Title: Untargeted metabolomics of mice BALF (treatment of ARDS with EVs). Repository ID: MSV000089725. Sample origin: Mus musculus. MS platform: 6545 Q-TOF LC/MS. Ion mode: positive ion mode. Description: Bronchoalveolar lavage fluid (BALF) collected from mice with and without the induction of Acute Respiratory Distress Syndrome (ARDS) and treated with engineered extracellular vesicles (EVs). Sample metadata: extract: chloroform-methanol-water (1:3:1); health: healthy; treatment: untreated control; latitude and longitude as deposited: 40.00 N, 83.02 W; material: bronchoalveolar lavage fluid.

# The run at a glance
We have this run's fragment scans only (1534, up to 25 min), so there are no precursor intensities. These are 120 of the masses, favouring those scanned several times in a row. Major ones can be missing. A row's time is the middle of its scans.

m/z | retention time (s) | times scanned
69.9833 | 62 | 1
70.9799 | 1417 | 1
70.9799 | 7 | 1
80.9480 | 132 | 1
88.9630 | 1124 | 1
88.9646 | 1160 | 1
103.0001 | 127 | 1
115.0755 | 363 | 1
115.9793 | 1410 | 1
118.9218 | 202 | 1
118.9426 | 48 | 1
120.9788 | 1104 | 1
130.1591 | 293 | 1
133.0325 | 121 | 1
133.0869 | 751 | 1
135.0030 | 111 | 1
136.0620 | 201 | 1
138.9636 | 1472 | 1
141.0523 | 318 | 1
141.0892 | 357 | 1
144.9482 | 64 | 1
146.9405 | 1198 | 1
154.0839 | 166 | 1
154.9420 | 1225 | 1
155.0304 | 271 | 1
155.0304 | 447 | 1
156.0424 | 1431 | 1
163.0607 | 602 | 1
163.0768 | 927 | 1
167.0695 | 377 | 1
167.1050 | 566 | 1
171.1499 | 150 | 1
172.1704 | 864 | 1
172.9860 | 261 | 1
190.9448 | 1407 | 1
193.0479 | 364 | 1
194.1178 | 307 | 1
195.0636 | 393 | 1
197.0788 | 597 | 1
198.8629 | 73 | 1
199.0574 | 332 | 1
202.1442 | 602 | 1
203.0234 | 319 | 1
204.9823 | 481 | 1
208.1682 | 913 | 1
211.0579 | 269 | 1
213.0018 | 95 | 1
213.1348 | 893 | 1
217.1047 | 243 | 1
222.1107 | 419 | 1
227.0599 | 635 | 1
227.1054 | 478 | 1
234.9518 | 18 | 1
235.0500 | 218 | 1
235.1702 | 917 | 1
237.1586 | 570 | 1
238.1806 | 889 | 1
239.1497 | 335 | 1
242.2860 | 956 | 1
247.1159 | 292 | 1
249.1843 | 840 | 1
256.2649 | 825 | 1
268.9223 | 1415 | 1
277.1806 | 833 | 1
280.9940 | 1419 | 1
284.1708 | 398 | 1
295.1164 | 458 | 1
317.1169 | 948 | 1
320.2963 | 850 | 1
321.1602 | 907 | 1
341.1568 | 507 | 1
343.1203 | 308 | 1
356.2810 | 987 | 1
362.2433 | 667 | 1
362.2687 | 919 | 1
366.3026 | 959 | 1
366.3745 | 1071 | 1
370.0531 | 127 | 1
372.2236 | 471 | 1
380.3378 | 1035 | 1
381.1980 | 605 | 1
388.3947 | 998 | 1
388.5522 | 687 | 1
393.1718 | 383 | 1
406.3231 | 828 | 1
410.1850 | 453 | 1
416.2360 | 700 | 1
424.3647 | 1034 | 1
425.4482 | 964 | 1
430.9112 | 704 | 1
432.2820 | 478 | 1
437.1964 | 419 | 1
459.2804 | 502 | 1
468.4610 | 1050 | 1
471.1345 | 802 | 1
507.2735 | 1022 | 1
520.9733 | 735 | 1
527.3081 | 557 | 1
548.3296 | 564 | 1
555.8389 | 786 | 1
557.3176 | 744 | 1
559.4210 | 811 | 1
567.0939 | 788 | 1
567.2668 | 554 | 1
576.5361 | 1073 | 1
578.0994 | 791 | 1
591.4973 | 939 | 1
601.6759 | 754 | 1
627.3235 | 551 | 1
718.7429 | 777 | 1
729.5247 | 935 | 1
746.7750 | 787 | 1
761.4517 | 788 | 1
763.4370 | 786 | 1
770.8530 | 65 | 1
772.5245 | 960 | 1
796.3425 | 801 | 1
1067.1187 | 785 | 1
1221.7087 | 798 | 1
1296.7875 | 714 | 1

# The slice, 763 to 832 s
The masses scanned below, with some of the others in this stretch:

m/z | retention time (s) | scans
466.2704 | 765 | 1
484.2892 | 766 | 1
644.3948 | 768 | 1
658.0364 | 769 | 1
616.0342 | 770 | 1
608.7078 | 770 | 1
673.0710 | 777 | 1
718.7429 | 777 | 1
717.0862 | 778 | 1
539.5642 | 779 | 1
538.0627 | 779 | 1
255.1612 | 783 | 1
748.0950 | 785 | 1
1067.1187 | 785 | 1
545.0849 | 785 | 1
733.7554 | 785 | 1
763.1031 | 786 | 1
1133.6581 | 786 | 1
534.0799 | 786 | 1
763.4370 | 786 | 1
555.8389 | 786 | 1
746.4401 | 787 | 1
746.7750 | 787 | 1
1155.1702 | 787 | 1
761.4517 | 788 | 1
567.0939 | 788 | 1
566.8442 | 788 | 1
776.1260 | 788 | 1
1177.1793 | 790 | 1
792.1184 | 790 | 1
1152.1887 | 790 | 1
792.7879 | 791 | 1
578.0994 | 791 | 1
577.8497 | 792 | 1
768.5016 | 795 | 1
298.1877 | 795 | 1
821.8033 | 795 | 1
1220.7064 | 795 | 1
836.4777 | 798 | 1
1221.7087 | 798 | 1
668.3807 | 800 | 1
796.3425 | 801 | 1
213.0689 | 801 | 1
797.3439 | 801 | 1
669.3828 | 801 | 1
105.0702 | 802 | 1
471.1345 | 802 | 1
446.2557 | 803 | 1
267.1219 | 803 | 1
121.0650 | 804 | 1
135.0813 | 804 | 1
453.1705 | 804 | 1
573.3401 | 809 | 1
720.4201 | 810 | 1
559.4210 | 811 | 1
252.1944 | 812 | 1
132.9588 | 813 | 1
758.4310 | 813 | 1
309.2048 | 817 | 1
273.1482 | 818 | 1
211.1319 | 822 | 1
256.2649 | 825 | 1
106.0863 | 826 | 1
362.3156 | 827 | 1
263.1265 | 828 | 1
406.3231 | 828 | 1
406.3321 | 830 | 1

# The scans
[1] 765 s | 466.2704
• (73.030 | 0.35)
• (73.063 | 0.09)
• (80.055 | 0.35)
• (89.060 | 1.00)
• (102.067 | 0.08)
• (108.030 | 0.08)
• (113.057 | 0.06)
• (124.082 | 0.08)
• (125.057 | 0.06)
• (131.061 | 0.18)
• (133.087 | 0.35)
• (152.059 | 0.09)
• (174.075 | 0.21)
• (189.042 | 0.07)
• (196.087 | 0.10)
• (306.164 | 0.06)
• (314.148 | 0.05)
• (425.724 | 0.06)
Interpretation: Formula: undetermined. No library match.

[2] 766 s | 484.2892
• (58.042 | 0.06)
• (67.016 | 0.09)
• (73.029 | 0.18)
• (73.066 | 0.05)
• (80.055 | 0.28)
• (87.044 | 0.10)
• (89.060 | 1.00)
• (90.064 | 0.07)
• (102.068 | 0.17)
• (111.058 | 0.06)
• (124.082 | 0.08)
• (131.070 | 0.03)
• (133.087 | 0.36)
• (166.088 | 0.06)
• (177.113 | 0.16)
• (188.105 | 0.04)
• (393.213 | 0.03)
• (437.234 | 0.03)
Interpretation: Formula: undetermined. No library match.

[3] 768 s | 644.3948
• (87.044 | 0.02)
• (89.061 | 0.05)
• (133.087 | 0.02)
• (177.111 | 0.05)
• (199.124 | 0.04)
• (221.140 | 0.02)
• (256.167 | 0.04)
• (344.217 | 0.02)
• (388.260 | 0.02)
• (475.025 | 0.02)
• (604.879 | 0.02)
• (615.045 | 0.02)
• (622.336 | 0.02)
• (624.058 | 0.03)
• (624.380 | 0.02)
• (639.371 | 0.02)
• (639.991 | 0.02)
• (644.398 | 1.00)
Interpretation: Formula: undetermined. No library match.

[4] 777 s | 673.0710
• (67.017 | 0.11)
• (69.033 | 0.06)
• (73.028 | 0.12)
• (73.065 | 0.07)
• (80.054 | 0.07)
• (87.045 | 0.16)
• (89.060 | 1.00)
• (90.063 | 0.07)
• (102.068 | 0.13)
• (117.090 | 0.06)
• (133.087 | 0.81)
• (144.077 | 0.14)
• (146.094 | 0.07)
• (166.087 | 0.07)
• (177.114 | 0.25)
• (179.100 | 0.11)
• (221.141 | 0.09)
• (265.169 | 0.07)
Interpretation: Formula: undetermined. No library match.

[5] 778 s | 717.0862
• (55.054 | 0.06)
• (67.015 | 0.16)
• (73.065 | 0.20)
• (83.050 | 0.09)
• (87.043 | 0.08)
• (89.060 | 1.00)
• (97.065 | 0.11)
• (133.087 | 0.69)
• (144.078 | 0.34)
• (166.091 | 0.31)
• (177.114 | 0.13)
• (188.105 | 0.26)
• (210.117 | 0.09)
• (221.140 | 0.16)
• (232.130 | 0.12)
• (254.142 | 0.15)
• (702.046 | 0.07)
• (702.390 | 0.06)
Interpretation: Formula: undetermined. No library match.

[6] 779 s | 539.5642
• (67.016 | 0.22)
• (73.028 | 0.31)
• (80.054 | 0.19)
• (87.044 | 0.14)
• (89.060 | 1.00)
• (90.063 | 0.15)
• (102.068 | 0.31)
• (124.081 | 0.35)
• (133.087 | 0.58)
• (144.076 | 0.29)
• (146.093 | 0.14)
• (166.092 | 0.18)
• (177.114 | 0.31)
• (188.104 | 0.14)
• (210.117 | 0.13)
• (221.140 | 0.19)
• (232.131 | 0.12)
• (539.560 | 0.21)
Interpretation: Formula: undetermined. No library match.

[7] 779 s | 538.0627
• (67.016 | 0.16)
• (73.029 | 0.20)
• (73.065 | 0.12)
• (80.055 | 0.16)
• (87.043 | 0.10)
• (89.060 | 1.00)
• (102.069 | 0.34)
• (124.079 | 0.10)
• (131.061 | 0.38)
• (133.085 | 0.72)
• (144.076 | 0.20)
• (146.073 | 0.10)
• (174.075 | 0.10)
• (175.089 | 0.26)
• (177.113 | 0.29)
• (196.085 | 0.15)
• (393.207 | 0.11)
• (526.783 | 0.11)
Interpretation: Formula: undetermined. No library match.

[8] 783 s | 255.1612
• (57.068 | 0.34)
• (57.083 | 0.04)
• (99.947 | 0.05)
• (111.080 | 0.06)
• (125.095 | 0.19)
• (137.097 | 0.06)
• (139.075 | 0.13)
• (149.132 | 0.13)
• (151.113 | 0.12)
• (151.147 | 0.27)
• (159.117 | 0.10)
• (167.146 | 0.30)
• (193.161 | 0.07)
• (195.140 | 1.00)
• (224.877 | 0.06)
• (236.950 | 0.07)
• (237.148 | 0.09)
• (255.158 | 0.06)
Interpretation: Mass differences fit C2H4O2 to 195.140. Formula: undetermined. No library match.

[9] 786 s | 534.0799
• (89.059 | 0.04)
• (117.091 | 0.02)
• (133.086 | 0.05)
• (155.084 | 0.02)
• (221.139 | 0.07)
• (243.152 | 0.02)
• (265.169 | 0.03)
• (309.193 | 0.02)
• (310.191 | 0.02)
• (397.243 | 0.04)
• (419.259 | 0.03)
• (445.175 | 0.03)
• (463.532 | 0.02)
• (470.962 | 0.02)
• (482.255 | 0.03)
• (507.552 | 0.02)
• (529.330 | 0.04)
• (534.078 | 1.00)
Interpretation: Formula: undetermined. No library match.

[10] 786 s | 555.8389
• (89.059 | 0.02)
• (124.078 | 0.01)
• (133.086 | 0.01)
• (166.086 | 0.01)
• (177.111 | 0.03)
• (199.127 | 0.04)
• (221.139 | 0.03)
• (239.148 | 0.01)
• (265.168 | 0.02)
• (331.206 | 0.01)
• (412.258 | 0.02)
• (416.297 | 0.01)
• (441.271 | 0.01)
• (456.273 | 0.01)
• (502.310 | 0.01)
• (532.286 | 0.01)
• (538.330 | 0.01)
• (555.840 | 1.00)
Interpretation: Formula: undetermined. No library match.

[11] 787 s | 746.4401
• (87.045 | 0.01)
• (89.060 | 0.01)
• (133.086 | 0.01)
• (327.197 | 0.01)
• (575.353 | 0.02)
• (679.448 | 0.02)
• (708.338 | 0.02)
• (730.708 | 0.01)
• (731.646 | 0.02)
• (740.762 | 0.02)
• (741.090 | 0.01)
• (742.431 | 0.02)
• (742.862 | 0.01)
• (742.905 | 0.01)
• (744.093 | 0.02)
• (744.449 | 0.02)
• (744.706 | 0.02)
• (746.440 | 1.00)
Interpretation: Formula: undetermined. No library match.

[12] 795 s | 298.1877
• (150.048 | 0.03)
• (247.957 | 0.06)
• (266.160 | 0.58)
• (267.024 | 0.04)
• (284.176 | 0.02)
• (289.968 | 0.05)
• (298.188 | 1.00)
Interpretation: Mass differences fit CH4O to 266.160. Ranked ion formulas (unconfirmed): C12H28NO7+ 0.15. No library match.

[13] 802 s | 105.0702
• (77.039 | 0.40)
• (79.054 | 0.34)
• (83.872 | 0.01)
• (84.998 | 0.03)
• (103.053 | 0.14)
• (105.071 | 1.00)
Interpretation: The ion is C8H9+. Estimated probability 1.00.
Peaks: m/z 77.039 C6H5+ loss of C2H4; m/z 79.054 C6H7+ loss of C2H2; m/z 105.071 C8H9+ precursor

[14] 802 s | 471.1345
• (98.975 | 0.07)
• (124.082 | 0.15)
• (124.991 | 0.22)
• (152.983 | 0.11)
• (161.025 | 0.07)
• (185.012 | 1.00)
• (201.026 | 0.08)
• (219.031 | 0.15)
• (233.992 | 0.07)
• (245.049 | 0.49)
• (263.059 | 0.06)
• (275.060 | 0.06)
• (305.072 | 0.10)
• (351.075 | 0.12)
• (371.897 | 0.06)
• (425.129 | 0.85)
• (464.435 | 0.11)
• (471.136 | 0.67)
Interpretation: Mass differences fit CH2O2 to 425.129. Ranked ion formulas (unconfirmed): C22H23N4O6S+ 0.09. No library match.

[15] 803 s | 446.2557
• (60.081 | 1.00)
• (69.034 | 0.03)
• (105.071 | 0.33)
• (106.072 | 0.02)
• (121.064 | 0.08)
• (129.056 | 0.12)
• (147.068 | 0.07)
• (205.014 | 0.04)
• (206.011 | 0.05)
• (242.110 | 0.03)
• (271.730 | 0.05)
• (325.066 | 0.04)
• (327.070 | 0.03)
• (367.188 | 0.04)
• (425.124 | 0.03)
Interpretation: Formula: undetermined. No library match.

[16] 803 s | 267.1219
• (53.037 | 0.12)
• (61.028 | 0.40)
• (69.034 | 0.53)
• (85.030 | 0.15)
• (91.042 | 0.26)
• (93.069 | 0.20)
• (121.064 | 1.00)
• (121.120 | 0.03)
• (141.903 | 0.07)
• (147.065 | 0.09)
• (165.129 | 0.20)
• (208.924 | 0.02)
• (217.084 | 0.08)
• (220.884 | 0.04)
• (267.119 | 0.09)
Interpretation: Tentative composition C12H20NaO5+. This spectrum alone may not be enough to confirm it. Estimated probability 0.62.
Peaks: m/z 61.028 C2H5O2+; m/z 69.034 C4H5O+; m/z 121.064 C8H9O+; m/z 147.065 C6H11O4+; m/z 267.119 C12H20NaO5+ precursor

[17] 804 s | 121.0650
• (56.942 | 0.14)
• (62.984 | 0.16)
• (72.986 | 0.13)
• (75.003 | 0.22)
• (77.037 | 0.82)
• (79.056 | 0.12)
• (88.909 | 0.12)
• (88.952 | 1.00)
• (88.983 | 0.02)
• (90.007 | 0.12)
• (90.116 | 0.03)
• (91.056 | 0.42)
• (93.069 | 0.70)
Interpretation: Tentative composition C8H9O+. A better scan would help confirm this. Much of the strong signal is not assigned to this ion.

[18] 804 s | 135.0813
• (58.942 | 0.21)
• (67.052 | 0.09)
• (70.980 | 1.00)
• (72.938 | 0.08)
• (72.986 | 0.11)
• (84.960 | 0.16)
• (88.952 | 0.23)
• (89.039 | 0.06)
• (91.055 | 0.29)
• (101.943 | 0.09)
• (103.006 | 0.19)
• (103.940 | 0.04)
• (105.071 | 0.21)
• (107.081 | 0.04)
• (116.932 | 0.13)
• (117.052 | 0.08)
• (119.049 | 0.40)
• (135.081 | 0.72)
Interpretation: C9H11O+; most likely C9H10O as [M+H]+. No structure assigned. Much of the strong signal is not assigned to this ion.

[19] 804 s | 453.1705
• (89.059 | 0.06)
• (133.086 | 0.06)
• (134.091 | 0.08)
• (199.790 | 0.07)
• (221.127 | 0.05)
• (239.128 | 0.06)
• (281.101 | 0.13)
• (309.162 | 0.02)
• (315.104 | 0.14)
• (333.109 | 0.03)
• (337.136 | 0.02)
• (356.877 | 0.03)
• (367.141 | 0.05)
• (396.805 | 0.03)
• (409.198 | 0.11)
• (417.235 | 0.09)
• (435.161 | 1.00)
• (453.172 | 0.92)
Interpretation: Ranked ion formulas (unconfirmed): C21H29N2O7S+ 0.43. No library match.

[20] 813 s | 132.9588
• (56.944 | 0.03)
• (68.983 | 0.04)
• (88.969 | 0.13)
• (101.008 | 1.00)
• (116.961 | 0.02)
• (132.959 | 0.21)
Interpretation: Reads as inorganic or metal-containing ion. A better scan would help confirm this. Estimated probability 0.78.

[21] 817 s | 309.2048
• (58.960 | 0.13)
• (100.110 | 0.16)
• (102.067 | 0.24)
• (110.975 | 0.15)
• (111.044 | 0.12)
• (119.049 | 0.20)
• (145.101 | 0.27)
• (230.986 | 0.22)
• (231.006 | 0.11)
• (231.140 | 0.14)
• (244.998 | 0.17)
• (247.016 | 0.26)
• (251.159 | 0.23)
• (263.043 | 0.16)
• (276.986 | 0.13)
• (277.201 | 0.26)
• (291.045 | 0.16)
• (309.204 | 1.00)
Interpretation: Formula: undetermined. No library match.

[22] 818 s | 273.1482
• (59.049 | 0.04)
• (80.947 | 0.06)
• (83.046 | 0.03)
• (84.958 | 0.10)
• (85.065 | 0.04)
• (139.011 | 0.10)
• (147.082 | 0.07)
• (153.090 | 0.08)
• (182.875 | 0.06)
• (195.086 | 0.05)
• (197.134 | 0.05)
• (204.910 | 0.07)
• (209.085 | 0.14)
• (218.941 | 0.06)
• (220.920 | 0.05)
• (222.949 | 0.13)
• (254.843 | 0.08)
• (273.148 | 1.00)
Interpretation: Formula: undetermined. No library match.

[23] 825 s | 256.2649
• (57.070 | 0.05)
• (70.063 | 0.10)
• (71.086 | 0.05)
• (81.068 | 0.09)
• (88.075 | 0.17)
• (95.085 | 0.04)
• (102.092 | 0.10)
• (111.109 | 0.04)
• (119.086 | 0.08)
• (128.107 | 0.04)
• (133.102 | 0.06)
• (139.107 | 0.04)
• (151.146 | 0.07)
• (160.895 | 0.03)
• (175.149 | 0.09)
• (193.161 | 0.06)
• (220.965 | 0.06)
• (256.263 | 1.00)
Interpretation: Tentative composition C16H34NO+.

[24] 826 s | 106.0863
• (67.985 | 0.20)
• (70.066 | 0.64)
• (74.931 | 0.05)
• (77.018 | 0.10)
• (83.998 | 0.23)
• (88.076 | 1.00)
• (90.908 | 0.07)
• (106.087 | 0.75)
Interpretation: [M+H]+ of C4H11NO2, probably Diethanolamine, OCCNCCO. A better scan would help confirm this. Estimated probability 0.85.
Chance of each structure for C4H11NO2 [M+H]+: Diethanolamine, OCCNCCO 0.85; something else 0.15
Peaks: m/z 70.066 C4H8N+ loss of 2 H2O; m/z 88.076 C4H10NO+ loss of H2O; m/z 106.087 C4H12NO2+ precursor

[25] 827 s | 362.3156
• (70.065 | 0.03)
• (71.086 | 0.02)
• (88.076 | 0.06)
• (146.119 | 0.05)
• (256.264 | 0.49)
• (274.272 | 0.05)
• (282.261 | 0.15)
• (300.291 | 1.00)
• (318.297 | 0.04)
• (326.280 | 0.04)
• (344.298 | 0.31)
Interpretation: Formula: undetermined. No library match.

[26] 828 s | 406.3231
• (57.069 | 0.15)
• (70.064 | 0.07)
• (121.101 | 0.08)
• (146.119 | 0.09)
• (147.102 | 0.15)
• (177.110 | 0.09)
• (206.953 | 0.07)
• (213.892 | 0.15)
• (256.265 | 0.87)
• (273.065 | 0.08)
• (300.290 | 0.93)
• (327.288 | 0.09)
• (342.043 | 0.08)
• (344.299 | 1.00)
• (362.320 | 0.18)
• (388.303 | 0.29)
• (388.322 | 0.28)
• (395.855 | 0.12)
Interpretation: Formula: undetermined. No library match.

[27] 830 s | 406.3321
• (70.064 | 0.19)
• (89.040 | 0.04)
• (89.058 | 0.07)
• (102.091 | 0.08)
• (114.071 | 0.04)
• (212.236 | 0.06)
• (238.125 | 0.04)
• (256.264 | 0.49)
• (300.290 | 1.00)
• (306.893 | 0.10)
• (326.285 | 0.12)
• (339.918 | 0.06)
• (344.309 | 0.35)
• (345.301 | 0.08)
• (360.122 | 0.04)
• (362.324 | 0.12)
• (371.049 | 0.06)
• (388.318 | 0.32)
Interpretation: Ranked ion formulas (unconfirmed): C25H44NO3+ 0.81. If right, neutral C25H43NO3, [M+H]+. Under C25H44NO3+: peaks explained: 326.285 C23H36N+, 300.290 C18H38NO2+, 256.264 C16H34NO+, 102.091 C5H12NO+. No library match.

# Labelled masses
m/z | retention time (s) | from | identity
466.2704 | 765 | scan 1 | not assigned
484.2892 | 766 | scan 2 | not assigned
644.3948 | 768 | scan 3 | not assigned
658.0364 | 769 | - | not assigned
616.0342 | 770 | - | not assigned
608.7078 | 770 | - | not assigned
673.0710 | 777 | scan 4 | not assigned
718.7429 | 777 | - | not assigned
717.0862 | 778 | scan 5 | not assigned
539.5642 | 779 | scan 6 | not assigned
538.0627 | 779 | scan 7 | not assigned
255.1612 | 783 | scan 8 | not assigned
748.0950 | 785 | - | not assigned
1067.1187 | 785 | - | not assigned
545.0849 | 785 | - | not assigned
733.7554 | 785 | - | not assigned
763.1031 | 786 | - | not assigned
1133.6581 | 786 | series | likely an ethoxylated polymer, in a series with steps of C2H4O
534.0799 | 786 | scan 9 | not assigned
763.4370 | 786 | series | likely an ethoxylated polymer, in a series with steps of C2H4O
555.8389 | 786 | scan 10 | not assigned
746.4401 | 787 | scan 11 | not assigned
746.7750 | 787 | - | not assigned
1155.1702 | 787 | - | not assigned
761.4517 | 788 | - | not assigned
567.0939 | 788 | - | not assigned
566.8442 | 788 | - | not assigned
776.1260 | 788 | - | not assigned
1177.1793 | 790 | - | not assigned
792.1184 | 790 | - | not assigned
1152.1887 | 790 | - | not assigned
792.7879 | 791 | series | likely an ethoxylated polymer, in a series with steps of C2H4O
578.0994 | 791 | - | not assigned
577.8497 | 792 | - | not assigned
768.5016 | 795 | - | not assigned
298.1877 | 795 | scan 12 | not assigned
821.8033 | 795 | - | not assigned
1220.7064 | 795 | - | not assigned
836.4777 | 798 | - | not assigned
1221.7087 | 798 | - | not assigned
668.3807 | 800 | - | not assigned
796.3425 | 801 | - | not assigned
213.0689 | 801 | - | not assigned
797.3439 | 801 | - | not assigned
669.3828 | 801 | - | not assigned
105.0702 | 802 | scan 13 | C8H9+
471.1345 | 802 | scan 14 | not assigned
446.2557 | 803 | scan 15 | not assigned
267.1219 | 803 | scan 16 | tentatively C12H20NaO5+
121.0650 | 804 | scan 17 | tentatively C8H9O+ (the spectrum may be mixed)
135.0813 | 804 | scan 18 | probably C9H10O [M+H]+ (the spectrum may be mixed)
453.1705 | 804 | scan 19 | not assigned
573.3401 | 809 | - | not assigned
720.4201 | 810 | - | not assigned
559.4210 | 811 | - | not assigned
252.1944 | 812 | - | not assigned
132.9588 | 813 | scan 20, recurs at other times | probably an inorganic or metal-containing ion (perhaps background, or a peak's tail)
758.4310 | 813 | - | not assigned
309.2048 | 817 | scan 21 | not assigned
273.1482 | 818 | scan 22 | not assigned
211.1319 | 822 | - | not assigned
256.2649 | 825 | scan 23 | tentatively C16H34NO+
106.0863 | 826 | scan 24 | likely Diethanolamine, C4H11NO2 [M+H]+, usually a lab contaminant
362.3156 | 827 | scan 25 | not assigned
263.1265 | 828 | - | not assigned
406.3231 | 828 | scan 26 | not assigned
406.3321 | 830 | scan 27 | not assigned